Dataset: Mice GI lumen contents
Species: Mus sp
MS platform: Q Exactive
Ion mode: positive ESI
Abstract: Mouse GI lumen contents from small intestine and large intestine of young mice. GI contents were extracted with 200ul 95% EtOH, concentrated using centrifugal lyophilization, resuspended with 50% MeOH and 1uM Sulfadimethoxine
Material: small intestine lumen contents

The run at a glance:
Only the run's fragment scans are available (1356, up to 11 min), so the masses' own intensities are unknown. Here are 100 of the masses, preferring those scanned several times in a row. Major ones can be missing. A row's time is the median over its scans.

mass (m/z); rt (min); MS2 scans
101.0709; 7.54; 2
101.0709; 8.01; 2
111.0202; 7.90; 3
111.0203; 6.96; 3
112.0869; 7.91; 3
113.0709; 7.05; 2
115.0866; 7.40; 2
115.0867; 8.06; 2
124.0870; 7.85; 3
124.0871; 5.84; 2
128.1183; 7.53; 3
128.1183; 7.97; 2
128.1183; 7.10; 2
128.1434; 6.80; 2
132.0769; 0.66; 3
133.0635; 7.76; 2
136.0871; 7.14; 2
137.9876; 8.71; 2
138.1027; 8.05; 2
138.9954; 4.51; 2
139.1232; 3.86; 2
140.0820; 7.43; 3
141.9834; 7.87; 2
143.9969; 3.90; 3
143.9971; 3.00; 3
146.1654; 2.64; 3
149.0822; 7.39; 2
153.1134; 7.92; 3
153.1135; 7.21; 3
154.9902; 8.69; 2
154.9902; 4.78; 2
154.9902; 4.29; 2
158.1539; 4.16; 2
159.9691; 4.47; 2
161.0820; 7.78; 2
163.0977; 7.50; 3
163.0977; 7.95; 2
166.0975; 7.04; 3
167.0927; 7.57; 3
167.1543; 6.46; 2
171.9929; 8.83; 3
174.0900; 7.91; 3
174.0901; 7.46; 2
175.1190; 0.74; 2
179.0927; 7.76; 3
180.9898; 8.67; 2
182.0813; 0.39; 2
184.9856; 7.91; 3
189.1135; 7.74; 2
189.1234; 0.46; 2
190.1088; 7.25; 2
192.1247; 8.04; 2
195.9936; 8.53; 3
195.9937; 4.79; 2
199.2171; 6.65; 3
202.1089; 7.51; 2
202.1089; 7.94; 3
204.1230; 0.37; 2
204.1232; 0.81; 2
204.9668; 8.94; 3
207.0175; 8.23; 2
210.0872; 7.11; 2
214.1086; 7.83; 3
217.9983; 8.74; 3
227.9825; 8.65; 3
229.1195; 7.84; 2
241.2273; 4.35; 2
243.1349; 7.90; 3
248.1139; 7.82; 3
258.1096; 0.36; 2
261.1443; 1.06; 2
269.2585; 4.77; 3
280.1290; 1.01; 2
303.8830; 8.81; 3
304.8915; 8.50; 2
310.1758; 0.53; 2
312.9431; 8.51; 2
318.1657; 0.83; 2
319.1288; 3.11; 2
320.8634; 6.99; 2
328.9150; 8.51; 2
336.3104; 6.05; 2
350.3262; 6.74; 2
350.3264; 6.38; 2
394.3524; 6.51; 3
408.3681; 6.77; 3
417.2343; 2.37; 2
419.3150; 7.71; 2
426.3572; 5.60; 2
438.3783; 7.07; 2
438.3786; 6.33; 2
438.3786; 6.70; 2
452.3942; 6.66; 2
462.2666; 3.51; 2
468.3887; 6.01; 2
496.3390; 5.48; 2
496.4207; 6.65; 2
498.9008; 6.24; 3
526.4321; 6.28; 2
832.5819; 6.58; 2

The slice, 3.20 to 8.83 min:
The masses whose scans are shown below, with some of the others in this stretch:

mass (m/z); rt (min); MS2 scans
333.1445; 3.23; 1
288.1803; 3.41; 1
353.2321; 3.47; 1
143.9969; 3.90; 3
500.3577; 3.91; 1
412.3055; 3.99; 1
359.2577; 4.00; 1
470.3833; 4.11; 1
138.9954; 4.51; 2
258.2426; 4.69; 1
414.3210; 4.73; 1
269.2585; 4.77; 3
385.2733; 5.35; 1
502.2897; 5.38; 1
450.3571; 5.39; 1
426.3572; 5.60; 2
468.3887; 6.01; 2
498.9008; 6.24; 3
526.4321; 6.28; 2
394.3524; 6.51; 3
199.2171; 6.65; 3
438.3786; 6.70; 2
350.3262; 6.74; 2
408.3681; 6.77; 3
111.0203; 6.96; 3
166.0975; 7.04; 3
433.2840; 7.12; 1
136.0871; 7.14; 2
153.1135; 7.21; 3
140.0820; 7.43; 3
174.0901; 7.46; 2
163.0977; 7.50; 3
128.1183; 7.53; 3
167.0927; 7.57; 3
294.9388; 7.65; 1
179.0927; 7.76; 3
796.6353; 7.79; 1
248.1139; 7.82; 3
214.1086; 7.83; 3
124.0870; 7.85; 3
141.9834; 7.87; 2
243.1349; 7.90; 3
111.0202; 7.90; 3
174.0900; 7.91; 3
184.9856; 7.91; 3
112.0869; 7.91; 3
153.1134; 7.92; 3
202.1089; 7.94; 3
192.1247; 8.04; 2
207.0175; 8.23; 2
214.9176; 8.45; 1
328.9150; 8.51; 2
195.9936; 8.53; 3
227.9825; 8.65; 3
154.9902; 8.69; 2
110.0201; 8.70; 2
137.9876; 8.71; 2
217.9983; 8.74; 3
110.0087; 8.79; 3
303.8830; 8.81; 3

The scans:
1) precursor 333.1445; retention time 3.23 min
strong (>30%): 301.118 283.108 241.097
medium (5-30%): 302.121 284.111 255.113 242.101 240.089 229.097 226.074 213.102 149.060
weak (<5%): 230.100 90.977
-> Likely formula C17H20N2O5 ([M+H]+, ion C17H21N2O5+).
Peak assignments: 149.060: C9H9O2+; 213.102: C13H13N2O+; 226.074: C13H10N2O2+•; 229.097: C13H13N2O2+; 241.097: C14H13N2O2+ (C3H8O3 lost); 255.113: C15H15N2O2+ (C2H6O3 lost); 283.108: C16H15N2O3+; 301.118: C16H17N2O4+ (CH4O lost)

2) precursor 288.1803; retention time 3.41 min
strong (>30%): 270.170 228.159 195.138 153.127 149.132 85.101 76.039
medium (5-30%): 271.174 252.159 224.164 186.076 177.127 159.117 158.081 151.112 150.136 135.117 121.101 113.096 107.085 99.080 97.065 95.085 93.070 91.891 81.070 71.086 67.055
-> Likely formula C14H25NO5 ([M+H]+, ion C14H26NO5+).
Peak assignments: 67.055: C5H7+; 71.086: C5H11+; 76.039: C2H6NO2+; 81.070: C6H9+; 85.101: C6H13+; 93.070: C7H9+; 95.085: C7H11+; 97.065: C6H9O+; 99.080: C6H11O+; 107.085: C8H11+; 113.096: C7H13O+; 121.101: C9H13+; 135.117: C10H15+; 149.132: C11H17+; 151.112: C10H15O+; 153.127: C10H17O+; 158.081: C7H12NO3+; 159.117: C12H15+; 177.127: C12H17O+; 186.076: C8H12NO4+; 195.138: C12H19O2+ (C2H7NO3 lost); 224.164: C13H22NO2+ (CH2O2 + H2O lost); 228.159: C12H22NO3+ (C2H4O2 lost); 252.159: C14H22NO3+ (2 H2O lost); 270.170: C14H24NO4+ (H2O lost)

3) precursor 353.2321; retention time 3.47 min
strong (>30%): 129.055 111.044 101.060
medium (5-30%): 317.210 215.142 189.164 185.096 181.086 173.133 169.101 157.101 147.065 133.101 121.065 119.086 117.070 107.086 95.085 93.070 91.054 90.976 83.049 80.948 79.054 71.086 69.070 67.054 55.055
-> Ion formula C20H33O5+; adduct and structure open.
Peak assignments: 55.055: C4H7+; 67.054: C5H7+; 69.070: C5H9+; 71.086: C5H11+; 79.054: C6H7+; 83.049: C5H7O+; 91.054: C7H7+; 93.070: C7H9+; 95.085: C7H11+; 101.060: C5H9O2+; 107.086: C8H11+; 111.044: C6H7O2+; 117.070: C9H9+; 119.086: C9H11+; 121.065: C8H9O+; 129.055: C6H9O3+; 133.101: C10H13+; 147.065: C6H11O4+; 157.101: C12H13+; 169.101: C13H13+; 173.133: C13H17+; 181.086: C10H13O3+; 185.096: C13H13O+; 189.164: C14H21+; 317.210: C20H29O3+ (2 H2O lost)

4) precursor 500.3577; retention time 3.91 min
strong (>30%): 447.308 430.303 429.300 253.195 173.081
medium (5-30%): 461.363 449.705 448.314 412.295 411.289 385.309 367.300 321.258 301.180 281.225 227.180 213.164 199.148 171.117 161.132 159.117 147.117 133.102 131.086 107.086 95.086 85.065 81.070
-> Likely formula C27H46O7 ([M+NH4]+, ion C27H50NO7+). Likely class: Steroids and steroid derivatives.
Structure candidates for C27H46O7 [M+NH4]+, most likely first: CC(CCC(O)C(CO)C(=O)O)C1CCC2C3C(O)CC4CC(O)CCC4(C)C3CC(O)C12C (in silico) 0.08; CC(CCC(O)C(C)C(=O)O)C1CCC2C3C(O)CC4CC(O)CC(O)C4(C)C3CC(O)C12C 0.03; none of these 0.89
Peak assignments: 81.070: C6H9+; 85.065: C5H9O+; 95.086: C7H11+; 107.086: C8H11+; 131.086: C10H11+; 133.102: C10H13+; 147.117: C11H15+; 159.117: C12H15+; 161.132: C12H17+; 171.117: C13H15+; 173.081: C8H13O4+; 199.148: C15H19+; 213.164: C16H21+; 227.180: C17H23+; 253.195: C19H25+; 321.258: C24H33+; 367.300: C26H39O+; 385.309: C26H41O2+; 411.289: C27H39O3+; 429.300: C27H41O4+

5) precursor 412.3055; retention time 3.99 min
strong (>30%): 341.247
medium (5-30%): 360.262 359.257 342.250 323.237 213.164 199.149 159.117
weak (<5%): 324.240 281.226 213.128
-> Tentatively Norcholic acid, CC(CC(=O)O)C1CCC2C3C(O)CC4CC(O)CCC4(C)C3CC(O)C12C (C23H38O5, [M+NH4]+). Likely class: Steroids and steroid derivatives.
Structure candidates for C23H38O5 [M+NH4]+, most likely first: Norcholic acid, CC(CC(=O)O)C1CCC2C3C(O)CC4CC(O)CCC4(C)C3CC(O)C12C 0.61; Noravicholic acid, CC(CC(=O)O)C1C(O)CC2C3C(O)CC4CC(O)CCC4(C)C3CCC21C 0.08; CC(CCC(=O)O)C1CCC2C1C(O)CC1C2C(O)CC2CC(O)CCC21C 0.05; CC12CCC(O)CC1CC(O)C1C2CC(O)C2(C)C(CCCC(=O)O)CCC12 0.03; CC(CCC(=O)O)C1CCC2C3C(O)CC4CC(O)CCC4C3CC(O)C12C 0.03; none of these 0.20
Peak assignments: 159.117: C12H15+; 199.149: C15H19+; 213.128: C15H17O+; 213.164: C16H21+; 281.226: C21H29+; 323.237: C23H31O+; 341.247: C23H33O2+; 359.257: C23H35O3+ (2 H2O + NH3 lost)

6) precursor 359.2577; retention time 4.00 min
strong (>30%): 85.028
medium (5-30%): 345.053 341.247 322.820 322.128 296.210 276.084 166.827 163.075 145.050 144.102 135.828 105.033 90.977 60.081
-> Elutes with scan 5, and together they fit one molecule, C23H38O5, as [M+NH4]+ there and [M+H-2H2O]+ here. The ion is then C23H35O3+.
Peak assignments: 85.028: C4H5O2+; 105.033: C7H5O+; 163.075: C10H11O2+; 341.247: C23H33O2+ (H2O lost)

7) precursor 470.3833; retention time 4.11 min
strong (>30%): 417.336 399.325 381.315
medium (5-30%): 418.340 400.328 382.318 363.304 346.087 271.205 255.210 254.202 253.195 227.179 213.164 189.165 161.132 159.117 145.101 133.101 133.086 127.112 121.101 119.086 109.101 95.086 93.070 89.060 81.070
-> Likely formula C27H48O5 ([M+NH4]+, ion C27H52NO5+).
Structure candidates for C27H48O5 [M+NH4]+, most likely first: 5beta-Bufol, CC(CCCC(C)(O)CO)C1CCC2C3C(O)CC4CC(O)CCC4(C)C3CC(O)C12C 0.14; 5b-Cholestane-3a,7a,12a,24,25-pentol, CC(CCC(O)C(C)(C)O)C1CCC2C3C(O)CC4CC(O)CCC4(C)C3CC(O)C12C 0.08; 5b-Cholestane-3a,7a,12a,23R,25-pentol, CC(CC(O)CC(C)(C)O)C1CCC2C3C(O)CC4CC(O)CCC4(C)C3CC(O)C12C 0.05; 5beta-cholestane-3alpha,7alpha,12alpha,24,26-pentol, CC(CO)C(O)CCC(C)C1CCC2C3C(O)CC4CC(O)CCC4(C)C3CC(O)C12C 0.04; none of these 0.69
Peak assignments: 81.070: C6H9+; 93.070: C7H9+; 95.086: C7H11+; 109.101: C8H13+; 119.086: C9H11+; 121.101: C9H13+; 127.112: C8H15O+; 133.101: C10H13+; 145.101: C11H13+; 159.117: C12H15+; 161.132: C12H17+; 213.164: C16H21+; 227.179: C17H23+; 253.195: C19H25+; 255.210: C19H27+; 381.315: C27H41O+; 399.325: C27H43O2+; 417.336: C27H45O3+ (2 H2O + NH3 lost)

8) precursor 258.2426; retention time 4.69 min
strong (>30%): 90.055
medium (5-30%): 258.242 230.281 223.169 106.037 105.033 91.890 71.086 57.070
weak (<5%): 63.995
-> Likely formula C15H31NO2 ([M+H]+, ion C15H32NO2+). Likely class: Carboxylic acids and derivatives.
Peak assignments: 57.070: C4H9+; 71.086: C5H11+; 90.055: C3H8NO2+; 258.242: precursor

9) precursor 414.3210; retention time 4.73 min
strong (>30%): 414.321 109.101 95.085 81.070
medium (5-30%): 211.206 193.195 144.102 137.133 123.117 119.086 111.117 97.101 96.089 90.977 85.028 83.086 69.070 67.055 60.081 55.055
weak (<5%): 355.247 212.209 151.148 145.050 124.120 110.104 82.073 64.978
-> Ion formula C23H44NO5+; adduct and structure open.
Peak assignments: 55.055: C4H7+; 60.081: C3H10N+; 67.055: C5H7+; 69.070: C5H9+; 81.070: C6H9+; 83.086: C6H11+; 85.028: C4H5O2+; 95.085: C7H11+; 97.101: C7H13+; 109.101: C8H13+; 111.117: C8H15+; 119.086: C9H11+; 123.117: C9H15+; 137.133: C10H17+; 144.102: C7H14NO2+; 145.050: C6H9O4+; 151.148: C11H19+; 193.195: C14H25+; 211.206: C14H27O+; 355.247: C20H35O5+ (C3H9N lost); 414.321: precursor

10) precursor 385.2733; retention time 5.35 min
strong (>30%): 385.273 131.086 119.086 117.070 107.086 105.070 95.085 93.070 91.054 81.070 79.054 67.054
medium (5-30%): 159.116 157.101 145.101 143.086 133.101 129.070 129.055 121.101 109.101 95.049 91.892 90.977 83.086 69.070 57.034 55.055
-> Ion formula C25H37O3+; adduct and structure open.
Peak assignments: 55.055: C4H7+; 57.034: C3H5O+; 67.054: C5H7+; 69.070: C5H9+; 79.054: C6H7+; 81.070: C6H9+; 83.086: C6H11+; 91.054: C7H7+; 93.070: C7H9+; 95.049: C6H7O+; 95.085: C7H11+; 105.070: C8H9+; 107.086: C8H11+; 109.101: C8H13+; 117.070: C9H9+; 119.086: C9H11+; 121.101: C9H13+; 129.055: C6H9O3+; 129.070: C10H9+; 131.086: C10H11+; 133.101: C10H13+; 143.086: C11H11+; 145.101: C11H13+; 157.101: C12H13+; 159.116: C12H15+; 385.273: precursor

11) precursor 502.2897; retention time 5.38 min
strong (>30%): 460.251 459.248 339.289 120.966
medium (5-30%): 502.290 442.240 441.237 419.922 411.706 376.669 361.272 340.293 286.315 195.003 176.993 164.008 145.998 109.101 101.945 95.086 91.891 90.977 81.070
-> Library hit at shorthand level: LPE 18:1 | C23H46NO7P | [M+Na]+. Compound class: lysophosphatidylethanolamine.
Peak assignments: 81.070: C6H9+; 95.086: C7H11+; 109.101: C8H13+; 145.998: C2H6NNaO3P+; 164.008: C2H8NNaO4P+; 176.993: C3H7NaO5P+; 195.003: C3H9NaO6P+; 339.289: C21H39O3+; 361.272: C21H38NaO3+; 441.237: C21H39NaO6P+ (C2H7NO lost); 459.248: C21H41NaO7P+ (C2H5N lost); 502.290: precursor

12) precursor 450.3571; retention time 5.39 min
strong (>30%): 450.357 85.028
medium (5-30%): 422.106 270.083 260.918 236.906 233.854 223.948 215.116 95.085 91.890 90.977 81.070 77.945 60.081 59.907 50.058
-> Ion formula C27H48NO4+; adduct and structure open.
Peak assignments: 60.081: C3H10N+; 81.070: C6H9+; 85.028: C4H5O2+; 95.085: C7H11+; 450.357: precursor

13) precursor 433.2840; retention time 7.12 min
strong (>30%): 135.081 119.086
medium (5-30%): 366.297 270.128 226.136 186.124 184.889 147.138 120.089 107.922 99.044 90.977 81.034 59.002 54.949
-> Low-mass fragments fit 147.138 C8H19O2+, 135.081 C9H11O+, 119.086 C9H11+, 99.044 C5H7O2+, 81.034 C5H5O+. Tentative formulas, best first: C28H37N2O2+ 0.22.

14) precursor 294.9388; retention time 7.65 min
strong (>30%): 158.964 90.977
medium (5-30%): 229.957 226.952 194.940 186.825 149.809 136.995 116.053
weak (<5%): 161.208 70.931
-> Reads as salt cluster ion.

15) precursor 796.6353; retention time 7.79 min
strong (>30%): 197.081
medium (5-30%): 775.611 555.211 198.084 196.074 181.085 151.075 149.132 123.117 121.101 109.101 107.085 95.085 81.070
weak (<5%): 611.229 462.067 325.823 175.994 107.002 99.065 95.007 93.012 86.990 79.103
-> Low-mass fragments fit 123.117 C9H15+, 121.101 C9H13+, 109.101 C8H13+, 107.085 C8H11+, 95.085 C7H11+, 81.070 C6H9+.

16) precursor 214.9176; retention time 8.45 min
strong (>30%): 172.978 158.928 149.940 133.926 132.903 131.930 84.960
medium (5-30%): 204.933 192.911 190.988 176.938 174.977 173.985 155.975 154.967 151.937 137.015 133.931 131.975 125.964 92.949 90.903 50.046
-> Reads as inorganic or metal-containing ion.

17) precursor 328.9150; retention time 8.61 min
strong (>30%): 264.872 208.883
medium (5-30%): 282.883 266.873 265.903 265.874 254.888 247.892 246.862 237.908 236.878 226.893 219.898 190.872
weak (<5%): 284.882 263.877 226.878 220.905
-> Reads as inorganic or metal-containing ion.

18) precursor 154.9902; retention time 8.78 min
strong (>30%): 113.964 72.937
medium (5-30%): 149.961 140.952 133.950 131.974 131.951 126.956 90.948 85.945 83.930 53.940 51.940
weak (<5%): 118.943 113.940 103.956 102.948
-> Reads as inorganic or metal-containing ion.

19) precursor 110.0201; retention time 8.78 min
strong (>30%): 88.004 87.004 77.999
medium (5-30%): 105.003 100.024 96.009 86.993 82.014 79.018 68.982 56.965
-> Reads as inorganic or metal-containing ion. A better scan would help confirm this.

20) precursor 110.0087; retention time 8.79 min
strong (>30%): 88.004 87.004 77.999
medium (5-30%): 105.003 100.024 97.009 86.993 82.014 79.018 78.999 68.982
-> Likely magnesium adduct ion: MgC3H4NO2+.

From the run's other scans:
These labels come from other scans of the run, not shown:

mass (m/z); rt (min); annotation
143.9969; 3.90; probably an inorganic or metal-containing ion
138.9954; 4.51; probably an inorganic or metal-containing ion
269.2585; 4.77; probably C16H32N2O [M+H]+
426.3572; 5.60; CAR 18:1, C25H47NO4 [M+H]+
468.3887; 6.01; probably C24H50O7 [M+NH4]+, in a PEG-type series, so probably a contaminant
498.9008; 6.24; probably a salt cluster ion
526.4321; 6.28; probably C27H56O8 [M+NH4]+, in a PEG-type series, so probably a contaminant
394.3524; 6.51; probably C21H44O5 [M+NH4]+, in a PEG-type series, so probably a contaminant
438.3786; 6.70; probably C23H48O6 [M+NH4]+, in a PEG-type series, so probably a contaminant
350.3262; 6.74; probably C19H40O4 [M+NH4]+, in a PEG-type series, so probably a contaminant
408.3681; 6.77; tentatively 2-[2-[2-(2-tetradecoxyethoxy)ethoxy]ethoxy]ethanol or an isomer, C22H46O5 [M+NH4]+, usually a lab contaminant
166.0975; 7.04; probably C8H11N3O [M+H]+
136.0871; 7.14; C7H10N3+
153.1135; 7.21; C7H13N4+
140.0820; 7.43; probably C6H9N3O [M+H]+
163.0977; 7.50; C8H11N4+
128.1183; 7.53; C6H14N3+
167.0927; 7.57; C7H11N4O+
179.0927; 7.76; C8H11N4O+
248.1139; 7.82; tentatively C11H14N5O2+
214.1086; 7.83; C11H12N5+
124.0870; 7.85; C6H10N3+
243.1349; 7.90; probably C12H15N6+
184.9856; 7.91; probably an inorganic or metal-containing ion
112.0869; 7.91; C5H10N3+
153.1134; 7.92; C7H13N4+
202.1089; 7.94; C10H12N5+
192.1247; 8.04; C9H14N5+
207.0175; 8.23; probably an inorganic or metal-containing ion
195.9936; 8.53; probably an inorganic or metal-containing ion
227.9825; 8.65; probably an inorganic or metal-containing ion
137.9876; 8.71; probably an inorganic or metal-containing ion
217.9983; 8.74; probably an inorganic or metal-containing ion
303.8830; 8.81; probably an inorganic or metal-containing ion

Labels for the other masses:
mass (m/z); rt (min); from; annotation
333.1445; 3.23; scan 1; probably C17H20N2O5 [M+H]+
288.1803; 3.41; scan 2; probably C14H25NO5 [M+H]+
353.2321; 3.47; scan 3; C20H33O5+
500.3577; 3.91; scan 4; probably C27H46O7 [M+NH4]+
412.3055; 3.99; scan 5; tentatively Norcholic acid, C23H38O5 [M+NH4]+
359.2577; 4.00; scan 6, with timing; probably [M+H-2H2O]+ of the molecule that gives 412.3055 (tentatively Norcholic acid)
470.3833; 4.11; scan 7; probably C27H48O5 [M+NH4]+
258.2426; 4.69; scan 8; probably C15H31NO2 [M+H]+
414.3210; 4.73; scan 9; C23H44NO5+
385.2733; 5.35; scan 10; C25H37O3+
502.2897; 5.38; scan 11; putatively LPE 18:1, C23H46NO7P [M+Na]+
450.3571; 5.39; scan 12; C27H48NO4+
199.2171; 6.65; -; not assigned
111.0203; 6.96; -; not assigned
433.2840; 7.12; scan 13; not assigned
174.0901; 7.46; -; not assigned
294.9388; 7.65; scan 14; probably a salt cluster ion
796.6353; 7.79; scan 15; not assigned
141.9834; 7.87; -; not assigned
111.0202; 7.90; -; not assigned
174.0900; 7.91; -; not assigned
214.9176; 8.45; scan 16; probably an inorganic or metal-containing ion
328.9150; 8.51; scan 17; probably an inorganic or metal-containing ion
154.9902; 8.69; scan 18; probably an inorganic or metal-containing ion
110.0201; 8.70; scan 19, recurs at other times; probably an inorganic or metal-containing ion (perhaps background, or a peak's tail)
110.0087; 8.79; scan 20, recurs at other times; probably a magnesium adduct ion (perhaps background, or a peak's tail)

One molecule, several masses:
- At 3.99 min, 2 masses probably come from one molecule, tentatively Norcholic acid (C23H38O5): 412.3055 [M+NH4]+ and 359.2577 [M+H-2H2O]+.